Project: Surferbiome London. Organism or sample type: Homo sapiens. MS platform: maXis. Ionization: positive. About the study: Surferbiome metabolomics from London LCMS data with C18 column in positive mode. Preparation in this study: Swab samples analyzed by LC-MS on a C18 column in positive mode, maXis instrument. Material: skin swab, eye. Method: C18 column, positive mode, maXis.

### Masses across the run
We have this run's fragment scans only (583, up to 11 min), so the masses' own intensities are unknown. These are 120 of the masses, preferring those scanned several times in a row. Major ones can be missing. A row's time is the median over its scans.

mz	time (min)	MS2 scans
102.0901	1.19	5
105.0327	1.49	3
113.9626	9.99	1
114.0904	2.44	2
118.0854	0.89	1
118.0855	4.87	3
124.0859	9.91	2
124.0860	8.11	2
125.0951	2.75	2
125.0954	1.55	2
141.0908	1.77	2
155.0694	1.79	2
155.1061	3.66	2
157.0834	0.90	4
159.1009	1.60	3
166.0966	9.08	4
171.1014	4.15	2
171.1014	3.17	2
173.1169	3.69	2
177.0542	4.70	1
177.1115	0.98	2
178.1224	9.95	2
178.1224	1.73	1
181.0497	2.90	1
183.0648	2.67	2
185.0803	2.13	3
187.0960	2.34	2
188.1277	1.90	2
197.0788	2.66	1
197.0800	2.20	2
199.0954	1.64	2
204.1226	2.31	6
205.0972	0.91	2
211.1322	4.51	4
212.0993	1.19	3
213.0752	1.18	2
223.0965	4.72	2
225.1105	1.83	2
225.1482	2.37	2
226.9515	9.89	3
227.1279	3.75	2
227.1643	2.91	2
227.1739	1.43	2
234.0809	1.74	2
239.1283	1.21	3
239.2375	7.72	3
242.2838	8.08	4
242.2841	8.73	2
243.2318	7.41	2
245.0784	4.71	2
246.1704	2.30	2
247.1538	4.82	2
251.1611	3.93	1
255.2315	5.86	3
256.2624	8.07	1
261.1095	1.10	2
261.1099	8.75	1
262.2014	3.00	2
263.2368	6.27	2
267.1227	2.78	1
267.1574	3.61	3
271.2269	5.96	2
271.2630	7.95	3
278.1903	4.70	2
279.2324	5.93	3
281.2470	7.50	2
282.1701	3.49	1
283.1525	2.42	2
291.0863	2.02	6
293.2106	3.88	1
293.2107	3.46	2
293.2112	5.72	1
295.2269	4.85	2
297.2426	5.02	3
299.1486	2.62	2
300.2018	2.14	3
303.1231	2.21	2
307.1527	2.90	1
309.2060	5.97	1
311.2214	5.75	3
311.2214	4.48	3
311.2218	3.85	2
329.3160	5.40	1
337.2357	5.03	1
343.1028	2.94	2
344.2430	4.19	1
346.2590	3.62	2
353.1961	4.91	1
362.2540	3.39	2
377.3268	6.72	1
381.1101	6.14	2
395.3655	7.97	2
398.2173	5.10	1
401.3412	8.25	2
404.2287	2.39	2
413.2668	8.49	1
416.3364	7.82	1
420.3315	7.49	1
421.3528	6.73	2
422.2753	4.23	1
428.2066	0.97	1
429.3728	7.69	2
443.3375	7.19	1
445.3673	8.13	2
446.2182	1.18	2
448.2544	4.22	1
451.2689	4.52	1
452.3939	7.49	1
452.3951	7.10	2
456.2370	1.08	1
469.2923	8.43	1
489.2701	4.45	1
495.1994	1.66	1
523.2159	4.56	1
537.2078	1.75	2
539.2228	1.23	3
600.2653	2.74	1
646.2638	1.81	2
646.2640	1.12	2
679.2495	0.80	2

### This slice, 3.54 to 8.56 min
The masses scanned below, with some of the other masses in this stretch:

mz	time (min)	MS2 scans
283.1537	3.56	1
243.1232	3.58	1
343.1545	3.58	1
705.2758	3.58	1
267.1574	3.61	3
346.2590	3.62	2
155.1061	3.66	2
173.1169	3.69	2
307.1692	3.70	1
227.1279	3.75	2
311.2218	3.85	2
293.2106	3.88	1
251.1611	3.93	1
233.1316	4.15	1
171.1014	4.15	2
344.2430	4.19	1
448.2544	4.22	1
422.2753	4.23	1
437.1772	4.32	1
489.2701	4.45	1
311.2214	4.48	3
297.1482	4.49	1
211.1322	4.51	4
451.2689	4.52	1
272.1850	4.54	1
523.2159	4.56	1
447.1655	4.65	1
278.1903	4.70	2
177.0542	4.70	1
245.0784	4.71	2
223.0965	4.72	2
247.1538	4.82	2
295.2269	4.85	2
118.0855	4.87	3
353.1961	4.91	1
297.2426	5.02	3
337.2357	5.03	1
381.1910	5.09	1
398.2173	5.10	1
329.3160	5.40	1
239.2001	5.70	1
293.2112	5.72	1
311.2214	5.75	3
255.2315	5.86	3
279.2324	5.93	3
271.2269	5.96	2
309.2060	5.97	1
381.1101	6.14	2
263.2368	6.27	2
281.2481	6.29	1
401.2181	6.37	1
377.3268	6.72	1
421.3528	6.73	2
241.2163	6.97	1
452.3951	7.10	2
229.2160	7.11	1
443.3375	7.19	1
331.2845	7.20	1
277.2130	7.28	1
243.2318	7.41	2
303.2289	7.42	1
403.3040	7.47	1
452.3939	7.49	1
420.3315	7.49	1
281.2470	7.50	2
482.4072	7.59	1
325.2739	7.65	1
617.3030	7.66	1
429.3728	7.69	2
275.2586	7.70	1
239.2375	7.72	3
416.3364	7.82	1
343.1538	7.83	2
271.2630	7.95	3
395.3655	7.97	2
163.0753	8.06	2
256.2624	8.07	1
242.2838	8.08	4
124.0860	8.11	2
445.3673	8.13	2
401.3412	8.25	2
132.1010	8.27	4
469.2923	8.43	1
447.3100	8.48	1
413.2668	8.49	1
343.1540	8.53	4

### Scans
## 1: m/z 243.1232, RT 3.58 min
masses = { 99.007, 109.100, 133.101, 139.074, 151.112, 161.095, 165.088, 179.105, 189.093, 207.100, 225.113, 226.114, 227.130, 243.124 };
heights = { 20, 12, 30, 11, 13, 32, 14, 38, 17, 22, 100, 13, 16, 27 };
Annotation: Composition C12H19O5+; not identified further. A better scan would help confirm this.

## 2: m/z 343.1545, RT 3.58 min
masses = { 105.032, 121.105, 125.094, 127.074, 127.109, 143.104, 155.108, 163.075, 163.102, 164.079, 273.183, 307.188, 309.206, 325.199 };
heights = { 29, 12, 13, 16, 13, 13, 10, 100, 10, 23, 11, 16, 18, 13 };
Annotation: [M+H]+ of C20H22O5; probably Di(propylene glycol) dibenzoate, CC(COCC(C)OC(=O)c1ccccc1)OC(=O)c1ccccc1 or a near isomer.

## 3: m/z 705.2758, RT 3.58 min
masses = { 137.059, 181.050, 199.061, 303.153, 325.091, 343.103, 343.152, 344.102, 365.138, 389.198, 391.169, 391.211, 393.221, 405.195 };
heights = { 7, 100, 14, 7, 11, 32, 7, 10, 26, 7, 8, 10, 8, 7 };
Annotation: Ion formula probably C35H45O15+. Confidence 0.65.
Peak assignments:
  137.059 C8H9O2+
  181.050 C9H9O4+
  325.091 C15H17O8+
  343.103 C15H19O9+
  343.152 C20H23O5+
  344.102 C22H16O4+•
  365.138 C22H21O5+
  389.198 C15H33O11+
  391.211 C22H31O6+
  405.195 C15H33O12+

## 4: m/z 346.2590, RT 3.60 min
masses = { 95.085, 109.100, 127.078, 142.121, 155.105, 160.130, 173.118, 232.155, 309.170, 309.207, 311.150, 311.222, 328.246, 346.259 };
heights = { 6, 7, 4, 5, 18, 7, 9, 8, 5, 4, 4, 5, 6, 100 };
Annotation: Ion formula probably C18H36NO5+.

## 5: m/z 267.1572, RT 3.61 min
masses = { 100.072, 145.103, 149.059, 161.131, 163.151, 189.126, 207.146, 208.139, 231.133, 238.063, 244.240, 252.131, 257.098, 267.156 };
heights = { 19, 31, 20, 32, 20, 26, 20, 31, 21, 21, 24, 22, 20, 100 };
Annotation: Ion formula probably C13H24NaO4+.

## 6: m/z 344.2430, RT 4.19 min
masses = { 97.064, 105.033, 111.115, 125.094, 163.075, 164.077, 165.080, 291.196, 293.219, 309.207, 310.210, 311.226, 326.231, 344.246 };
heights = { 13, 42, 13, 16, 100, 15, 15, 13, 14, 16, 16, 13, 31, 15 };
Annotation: Ion formula probably C18H34NO5+. Confidence 0.86.
Peak assignments:
  97.064 C6H9O+
  105.033 C7H5O+
  163.075 C10H11O2+
  291.196 C18H27O3+ loss of 2 H2O + NH3
  326.231 C18H32NO4+ loss of H2O

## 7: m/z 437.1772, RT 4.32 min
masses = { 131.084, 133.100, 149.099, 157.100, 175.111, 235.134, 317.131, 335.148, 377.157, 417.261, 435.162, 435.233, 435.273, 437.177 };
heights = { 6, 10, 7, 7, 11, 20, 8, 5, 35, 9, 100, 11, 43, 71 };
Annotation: Ion C20H30NaO9+, likely [M+Na]+ of C20H30O9; structure open.

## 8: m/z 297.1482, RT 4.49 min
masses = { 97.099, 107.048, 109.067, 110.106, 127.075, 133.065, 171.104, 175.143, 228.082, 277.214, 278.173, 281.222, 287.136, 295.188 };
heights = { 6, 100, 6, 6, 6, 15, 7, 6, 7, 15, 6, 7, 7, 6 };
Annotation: Ion formula probably C19H21O3+. Confidence 0.56.
Peak assignments:
  107.048 C7H7O+
  127.075 C7H11O2+
Candidates for C19H20O3 [M+H]+, with the chance of each:
  Platyphyllenone, O=C(C=CCCc1ccc(O)cc1)CCc1ccc(O)cc1, p=18%
  something else, p=82%

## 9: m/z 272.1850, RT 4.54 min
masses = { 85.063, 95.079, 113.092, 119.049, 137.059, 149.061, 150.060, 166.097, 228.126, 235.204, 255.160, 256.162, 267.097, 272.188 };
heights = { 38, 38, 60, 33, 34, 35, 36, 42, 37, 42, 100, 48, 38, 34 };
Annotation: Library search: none. Formula: undetermined.

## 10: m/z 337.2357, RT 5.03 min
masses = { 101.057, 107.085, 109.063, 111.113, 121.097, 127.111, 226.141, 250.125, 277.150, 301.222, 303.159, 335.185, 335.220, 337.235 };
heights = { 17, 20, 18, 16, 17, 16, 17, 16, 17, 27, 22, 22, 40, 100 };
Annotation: Ion formula probably C18H34NaO4+.

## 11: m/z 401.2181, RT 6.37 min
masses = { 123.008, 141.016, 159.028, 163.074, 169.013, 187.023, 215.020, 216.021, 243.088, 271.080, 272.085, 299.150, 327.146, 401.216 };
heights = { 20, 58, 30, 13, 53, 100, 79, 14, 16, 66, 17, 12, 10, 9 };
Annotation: Ion C20H33O8+, likely [M+H]+ of C20H32O8; structure open. Confidence 0.76.
Peak assignments:
  159.028 C6H7O5+
  163.074 C10H11O2+
  169.013 C7H5O5+
  187.023 C7H7O6+
  271.080 C12H15O7+
  401.216 precursor
Candidates for C20H32O8 [M+H]+, with the chance of each:
  2,3-bis(2-hexoxy-2-oxoethyl)but-2-enedioic acid, CCCCCCOC(=O)CC(C(=O)O)=C(CC(=O)OCCCCCC)C(=O)O, p=29%
  CC(C)(C)OC(=O)CC1(C(=O)OC(C)(C)C)OC(=O)CC1C(=O)OC(C)(C)C, p=6%
  something else, p=65%

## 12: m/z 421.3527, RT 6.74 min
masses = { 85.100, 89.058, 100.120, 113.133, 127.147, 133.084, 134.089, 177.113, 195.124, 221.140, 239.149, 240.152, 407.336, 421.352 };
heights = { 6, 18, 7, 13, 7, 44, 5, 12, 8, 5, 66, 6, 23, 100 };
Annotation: Ion C23H49O6+, likely [M+H]+ of C23H48O6; structure open. A better scan would help confirm this. Confidence 0.85.
Peak assignments:
  85.100 C6H13+
  127.147 C9H19+
  239.149 C10H23O6+
  407.336 C22H47O6+ loss of CH2
  421.352 precursor
Candidates for C23H48O6 [M+H]+, with the chance of each:
  2-[2-[2-[2-(2-tridecoxyethoxy)ethoxy]ethoxy]ethoxy]ethanol, CCCCCCCCCCCCCOCCOCCOCCOCCOCCO, p=40%
  CCCCCCCOCCOCCOCCOCCOCCOCCCCCC, p=4%
  something else, p=56%

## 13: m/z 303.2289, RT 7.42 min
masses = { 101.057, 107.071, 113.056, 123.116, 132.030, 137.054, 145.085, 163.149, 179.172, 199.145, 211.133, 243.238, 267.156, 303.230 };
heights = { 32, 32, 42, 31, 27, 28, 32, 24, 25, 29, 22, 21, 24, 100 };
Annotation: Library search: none. Formula: undetermined. Low-mass fragments fit 123.116 C9H15+.

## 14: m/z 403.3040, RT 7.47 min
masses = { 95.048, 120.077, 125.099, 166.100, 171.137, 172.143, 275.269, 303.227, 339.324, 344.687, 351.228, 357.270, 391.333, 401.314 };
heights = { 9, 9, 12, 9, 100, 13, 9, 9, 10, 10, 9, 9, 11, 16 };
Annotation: Ion formula probably C22H43O6+. A better scan would help confirm this. Confidence 0.87.
Peak assignments:
  95.048 C6H7O+
  171.137 C10H19O2+
Candidates for C22H42O6 [M+H]+, with the chance of each:
  Triethylene glycol bis(2-ethylhexanoate), CCCCC(CC)C(=O)OCCOCCOCCOC(=O)C(CC)CCCC, p=11%
  2-[2-[2-(2-ethylhexanoyloxy)ethoxy]ethoxy]ethyl octanoate, CCCCCCCC(=O)OCCOCCOCCOC(=O)C(CC)CCCC, p=4%
  2-[2-(2-octanoyloxyethoxy)ethoxy]ethyl octanoate, CCCCCCCC(=O)OCCOCCOCCOC(=O)CCCCCCC, p=3%
  CC(C)CCCCC(=O)OCCOCCOCCOC(=O)CCCCC(C)C, p=3%
  something else, p=79%

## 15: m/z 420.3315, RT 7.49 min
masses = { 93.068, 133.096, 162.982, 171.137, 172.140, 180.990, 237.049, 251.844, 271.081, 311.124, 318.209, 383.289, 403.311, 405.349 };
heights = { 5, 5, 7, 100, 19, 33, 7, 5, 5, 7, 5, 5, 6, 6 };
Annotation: [M+NH4]+ of C22H42O6; probably Triethylene glycol bis(2-ethylhexanoate), CCCCC(CC)C(=O)OCCOCCOCCOC(=O)C(CC)CCCC or a near isomer. Confidence 0.74.
Peak assignments:
  171.137 C10H19O2+
Candidates for C22H42O6 [M+NH4]+, with the chance of each:
  Triethylene glycol bis(2-ethylhexanoate), CCCCC(CC)C(=O)OCCOCCOCCOC(=O)C(CC)CCCC, p=43%
  2-[2-(2-octanoyloxyethoxy)ethoxy]ethyl octanoate, CCCCCCCC(=O)OCCOCCOCCOC(=O)CCCCCCC, p=3%
  something else, p=54%

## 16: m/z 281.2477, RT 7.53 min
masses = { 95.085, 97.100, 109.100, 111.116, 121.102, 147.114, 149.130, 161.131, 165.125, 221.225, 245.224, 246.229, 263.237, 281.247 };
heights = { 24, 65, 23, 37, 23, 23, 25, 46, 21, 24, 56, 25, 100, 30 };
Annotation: Composition C18H33O2+; not identified further.

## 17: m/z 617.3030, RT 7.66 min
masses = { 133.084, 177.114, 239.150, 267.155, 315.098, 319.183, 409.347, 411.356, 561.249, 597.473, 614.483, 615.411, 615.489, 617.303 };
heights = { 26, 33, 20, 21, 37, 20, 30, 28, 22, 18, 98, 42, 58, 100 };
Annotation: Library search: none. Formula: undetermined.

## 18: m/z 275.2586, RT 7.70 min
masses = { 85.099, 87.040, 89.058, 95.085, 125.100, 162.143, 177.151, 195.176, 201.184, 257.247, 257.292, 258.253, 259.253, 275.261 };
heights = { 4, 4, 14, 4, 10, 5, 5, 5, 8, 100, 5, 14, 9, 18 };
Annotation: Ion C16H35O3+, likely [M+H]+ of C16H34O3; structure open. Confidence 0.81.
Peak assignments:
  95.085 C7H11+
  201.184 C12H25O2+ loss of C4H10O
  257.247 C16H33O2+ loss of H2O

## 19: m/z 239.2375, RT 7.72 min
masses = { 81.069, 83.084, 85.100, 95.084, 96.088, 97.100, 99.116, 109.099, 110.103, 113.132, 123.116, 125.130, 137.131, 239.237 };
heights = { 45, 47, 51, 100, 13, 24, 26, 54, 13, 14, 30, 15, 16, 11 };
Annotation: Composition C16H31O+; not identified further. A better scan would help confirm this. Some main peaks are unassigned, so the spectrum may be mixed.

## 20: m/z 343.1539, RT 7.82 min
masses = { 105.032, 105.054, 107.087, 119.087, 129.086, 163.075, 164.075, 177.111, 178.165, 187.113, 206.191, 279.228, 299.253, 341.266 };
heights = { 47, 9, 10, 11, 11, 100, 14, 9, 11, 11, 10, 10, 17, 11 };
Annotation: [M+H]+ of C20H22O5; probably Di(propylene glycol) dibenzoate, CC(COCC(C)OC(=O)c1ccccc1)OC(=O)c1ccccc1 or a near isomer.

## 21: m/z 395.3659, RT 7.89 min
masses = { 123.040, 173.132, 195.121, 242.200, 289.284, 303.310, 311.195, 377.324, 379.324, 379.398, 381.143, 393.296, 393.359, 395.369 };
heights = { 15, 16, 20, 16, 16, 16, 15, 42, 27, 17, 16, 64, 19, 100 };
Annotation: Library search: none. Formula: undetermined. Low-mass fragments fit 173.132 C13H17+.

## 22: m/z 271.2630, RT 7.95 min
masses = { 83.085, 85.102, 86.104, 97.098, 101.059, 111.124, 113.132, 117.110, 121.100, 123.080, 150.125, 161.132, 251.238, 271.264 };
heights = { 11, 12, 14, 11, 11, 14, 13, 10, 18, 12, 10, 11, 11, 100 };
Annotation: Ion formula probably C17H35O2+.

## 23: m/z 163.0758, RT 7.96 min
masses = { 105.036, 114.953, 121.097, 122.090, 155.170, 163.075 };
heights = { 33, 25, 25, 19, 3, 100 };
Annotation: Ion formula probably C10H11O2+. A better scan would help confirm this.

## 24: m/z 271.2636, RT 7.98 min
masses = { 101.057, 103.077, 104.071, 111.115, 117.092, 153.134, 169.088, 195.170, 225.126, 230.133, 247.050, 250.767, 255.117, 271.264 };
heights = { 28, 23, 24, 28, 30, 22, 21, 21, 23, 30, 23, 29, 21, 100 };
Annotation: Composition C17H35O2+; not identified further. A better scan would help confirm this. Some main peaks are unassigned, so the spectrum may be mixed.

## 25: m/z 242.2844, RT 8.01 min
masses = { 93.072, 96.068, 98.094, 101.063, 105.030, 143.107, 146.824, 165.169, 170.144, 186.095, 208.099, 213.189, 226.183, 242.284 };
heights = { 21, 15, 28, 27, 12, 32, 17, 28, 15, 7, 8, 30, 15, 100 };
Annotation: Ion formula probably C16H36N+. Some main peaks are unassigned, so the spectrum may be mixed.

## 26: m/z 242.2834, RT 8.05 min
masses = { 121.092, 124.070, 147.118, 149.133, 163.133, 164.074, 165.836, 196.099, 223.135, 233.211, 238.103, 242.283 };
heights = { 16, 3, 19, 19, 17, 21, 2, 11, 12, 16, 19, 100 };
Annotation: Ion formula probably C16H36N+. A better scan would help confirm this. Some main peaks are unassigned, so the spectrum may be mixed.

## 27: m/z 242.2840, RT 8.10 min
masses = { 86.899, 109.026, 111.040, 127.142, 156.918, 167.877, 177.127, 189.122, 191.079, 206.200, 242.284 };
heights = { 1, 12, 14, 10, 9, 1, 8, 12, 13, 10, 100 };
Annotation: Ion formula probably C16H36N+.

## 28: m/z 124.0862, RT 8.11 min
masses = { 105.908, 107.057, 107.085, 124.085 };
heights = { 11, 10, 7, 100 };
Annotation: Ion formula probably C6H10N3+. A better scan would help confirm this.

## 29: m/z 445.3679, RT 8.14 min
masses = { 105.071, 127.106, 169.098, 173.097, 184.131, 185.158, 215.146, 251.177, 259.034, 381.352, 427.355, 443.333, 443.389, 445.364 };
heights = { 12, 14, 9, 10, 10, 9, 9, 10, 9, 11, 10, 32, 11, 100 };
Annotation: Ion formula probably C29H49O3+.

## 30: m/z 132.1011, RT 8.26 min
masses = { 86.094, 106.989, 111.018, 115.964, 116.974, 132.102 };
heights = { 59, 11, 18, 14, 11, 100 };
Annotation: Composition C6H14NO2+; not identified further. A better scan would help confirm this.

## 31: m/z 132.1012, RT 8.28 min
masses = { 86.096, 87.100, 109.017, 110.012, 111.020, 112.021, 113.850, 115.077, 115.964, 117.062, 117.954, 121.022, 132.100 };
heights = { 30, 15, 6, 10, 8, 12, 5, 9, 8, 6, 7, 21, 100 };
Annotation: Composition C6H14NO2+; not identified further. A better scan would help confirm this.

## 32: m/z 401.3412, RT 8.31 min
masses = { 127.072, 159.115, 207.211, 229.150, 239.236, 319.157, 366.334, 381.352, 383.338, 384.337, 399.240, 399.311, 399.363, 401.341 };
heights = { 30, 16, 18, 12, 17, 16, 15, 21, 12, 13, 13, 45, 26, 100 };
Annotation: Ion formula probably C27H45O2+. Some main peaks are unassigned, so the spectrum may be mixed.

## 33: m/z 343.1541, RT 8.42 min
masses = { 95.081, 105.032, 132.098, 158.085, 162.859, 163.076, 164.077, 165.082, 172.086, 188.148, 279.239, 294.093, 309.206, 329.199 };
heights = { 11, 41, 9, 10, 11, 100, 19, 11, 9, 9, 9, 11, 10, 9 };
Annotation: [M+H]+ of C20H22O5; probably Di(propylene glycol) dibenzoate, CC(COCC(C)OC(=O)c1ccccc1)OC(=O)c1ccccc1 or a near isomer. Confidence 0.74.
Peak assignments:
  105.032 C7H5O+
  163.076 C10H11O2+
Candidates for C20H22O5 [M+H]+, with the chance of each:
  Di(propylene glycol) dibenzoate, CC(COCC(C)OC(=O)c1ccccc1)OC(=O)c1ccccc1, p=43%
  3-(3-benzoyloxypropoxy)propyl benzoate, O=C(OCCCOCCCOC(=O)c1ccccc1)c1ccccc1, p=6%
  2-(2-benzoyloxypropoxy)propyl benzoate, CC(COC(=O)c1ccccc1)OCC(C)OC(=O)c1ccccc1, p=5%
  something else, p=46%

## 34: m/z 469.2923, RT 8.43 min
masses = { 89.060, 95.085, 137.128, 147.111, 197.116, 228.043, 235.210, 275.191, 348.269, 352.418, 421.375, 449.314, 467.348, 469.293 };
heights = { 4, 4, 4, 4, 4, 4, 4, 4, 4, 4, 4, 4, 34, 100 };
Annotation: Ion formula probably C27H42NaO5+. Another ion of the same compound would help confirm this.

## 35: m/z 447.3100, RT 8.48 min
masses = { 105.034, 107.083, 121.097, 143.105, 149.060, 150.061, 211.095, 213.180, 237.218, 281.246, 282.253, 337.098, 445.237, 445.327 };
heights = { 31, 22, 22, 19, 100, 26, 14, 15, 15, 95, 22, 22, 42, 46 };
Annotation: Ion formula probably C27H43O5+.

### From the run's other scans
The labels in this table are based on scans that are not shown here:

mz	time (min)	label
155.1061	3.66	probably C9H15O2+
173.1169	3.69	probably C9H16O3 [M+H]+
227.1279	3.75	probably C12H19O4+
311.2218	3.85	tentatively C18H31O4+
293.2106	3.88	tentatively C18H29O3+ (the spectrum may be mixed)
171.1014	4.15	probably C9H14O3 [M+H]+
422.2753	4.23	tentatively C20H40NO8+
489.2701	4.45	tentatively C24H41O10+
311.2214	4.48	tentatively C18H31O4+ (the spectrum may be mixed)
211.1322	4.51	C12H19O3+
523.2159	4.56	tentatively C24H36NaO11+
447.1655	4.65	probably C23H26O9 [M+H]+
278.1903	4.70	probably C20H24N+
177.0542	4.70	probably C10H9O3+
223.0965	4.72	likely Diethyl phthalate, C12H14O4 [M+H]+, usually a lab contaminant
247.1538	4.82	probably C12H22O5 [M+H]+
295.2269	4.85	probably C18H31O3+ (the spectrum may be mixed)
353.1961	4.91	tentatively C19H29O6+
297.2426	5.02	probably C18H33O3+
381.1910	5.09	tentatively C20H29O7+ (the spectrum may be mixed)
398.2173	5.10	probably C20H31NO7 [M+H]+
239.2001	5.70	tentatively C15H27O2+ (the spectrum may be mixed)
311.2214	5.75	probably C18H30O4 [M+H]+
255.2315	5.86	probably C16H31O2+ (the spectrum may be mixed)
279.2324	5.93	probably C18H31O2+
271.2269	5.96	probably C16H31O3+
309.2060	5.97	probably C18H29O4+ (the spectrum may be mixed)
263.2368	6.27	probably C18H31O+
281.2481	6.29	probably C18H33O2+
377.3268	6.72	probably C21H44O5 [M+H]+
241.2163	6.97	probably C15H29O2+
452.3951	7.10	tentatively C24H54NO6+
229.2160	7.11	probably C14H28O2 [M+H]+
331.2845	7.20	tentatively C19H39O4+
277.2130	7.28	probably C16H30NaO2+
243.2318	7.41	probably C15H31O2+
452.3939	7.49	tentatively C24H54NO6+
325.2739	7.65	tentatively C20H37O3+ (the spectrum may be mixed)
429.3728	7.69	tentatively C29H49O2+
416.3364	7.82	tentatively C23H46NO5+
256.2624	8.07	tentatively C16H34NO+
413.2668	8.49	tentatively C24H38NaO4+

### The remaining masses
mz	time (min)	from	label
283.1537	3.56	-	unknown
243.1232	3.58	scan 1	probably C12H19O5+
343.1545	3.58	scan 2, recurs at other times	likely Di(propylene glycol) dibenzoate or an isomer, C20H22O5 [M+H]+, usually a lab contaminant (perhaps background, or a peak's tail)
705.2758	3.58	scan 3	tentatively C35H45O15+
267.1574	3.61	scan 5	tentatively C13H24NaO4+
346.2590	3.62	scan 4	tentatively C18H36NO5+
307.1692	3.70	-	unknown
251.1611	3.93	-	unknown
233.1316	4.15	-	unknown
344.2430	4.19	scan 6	tentatively C18H34NO5+
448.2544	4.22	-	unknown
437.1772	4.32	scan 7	probably C20H30O9 [M+Na]+
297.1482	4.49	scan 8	tentatively C19H21O3+
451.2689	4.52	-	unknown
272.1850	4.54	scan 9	unknown
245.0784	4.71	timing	probably [M+Na]+ of the molecule that gives 223.0965 (likely Diethyl phthalate), usually a lab contaminant
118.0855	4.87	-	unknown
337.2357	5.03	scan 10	tentatively C18H34NaO4+
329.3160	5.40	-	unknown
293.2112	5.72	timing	probably [M+H-H2O]+ of the molecule that gives 311.2214 (C18H30O4)
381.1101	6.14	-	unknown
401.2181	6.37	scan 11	probably C20H32O8 [M+H]+
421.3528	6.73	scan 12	probably C23H48O6 [M+H]+
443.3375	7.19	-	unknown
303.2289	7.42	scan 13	unknown
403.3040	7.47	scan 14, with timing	probably [M+H]+ of the molecule that gives 420.3315 (likely Triethylene glycol bis(2-ethylhexanoate) or an isomer), usually a lab contaminant
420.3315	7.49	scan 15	likely Triethylene glycol bis(2-ethylhexanoate) or an isomer, C22H42O6 [M+NH4]+, usually a lab contaminant
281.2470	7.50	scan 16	probably C18H33O2+
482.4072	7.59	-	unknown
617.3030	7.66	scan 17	unknown
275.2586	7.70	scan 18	probably C16H34O3 [M+H]+
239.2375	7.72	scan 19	probably C16H31O+ (the spectrum may be mixed)
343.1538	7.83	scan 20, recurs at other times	likely Di(propylene glycol) dibenzoate or an isomer, C20H22O5 [M+H]+, usually a lab contaminant (perhaps background, or a peak's tail)
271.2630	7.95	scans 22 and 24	tentatively C17H35O2+
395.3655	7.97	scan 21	unknown
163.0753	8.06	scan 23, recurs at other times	tentatively C10H11O2+ (perhaps background, or a peak's tail)
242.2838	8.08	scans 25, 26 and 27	tentatively C16H36N+ (the spectrum may be mixed)
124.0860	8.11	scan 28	tentatively C6H10N3+
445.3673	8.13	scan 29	tentatively C29H49O3+
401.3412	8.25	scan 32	tentatively C27H45O2+ (the spectrum may be mixed)
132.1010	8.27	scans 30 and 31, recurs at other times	probably C6H14NO2+ (perhaps background, or a peak's tail)
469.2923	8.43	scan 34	tentatively C27H42NaO5+
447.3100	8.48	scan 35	tentatively C27H43O5+
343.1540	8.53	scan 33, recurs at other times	likely Di(propylene glycol) dibenzoate or an isomer, C20H22O5 [M+H]+, usually a lab contaminant (perhaps background, or a peak's tail)

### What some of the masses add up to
- At 4.72 min, 2 masses probably come from one molecule, likely Diethyl phthalate (C12H14O4), usually a lab contaminant: 223.0965 [M+H]+ and 245.0784 [M+Na]+.
- At 5.75 min, 2 masses probably come from one molecule, C18H30O4: 311.2214 [M+H]+ and 293.2112 [M+H-H2O]+.
- At 7.49 min, 2 masses probably come from one molecule, likely Triethylene glycol bis(2-ethylhexanoate) or an isomer (C22H42O6), usually a lab contaminant: 420.3315 [M+NH4]+ and 403.3040 [M+H]+.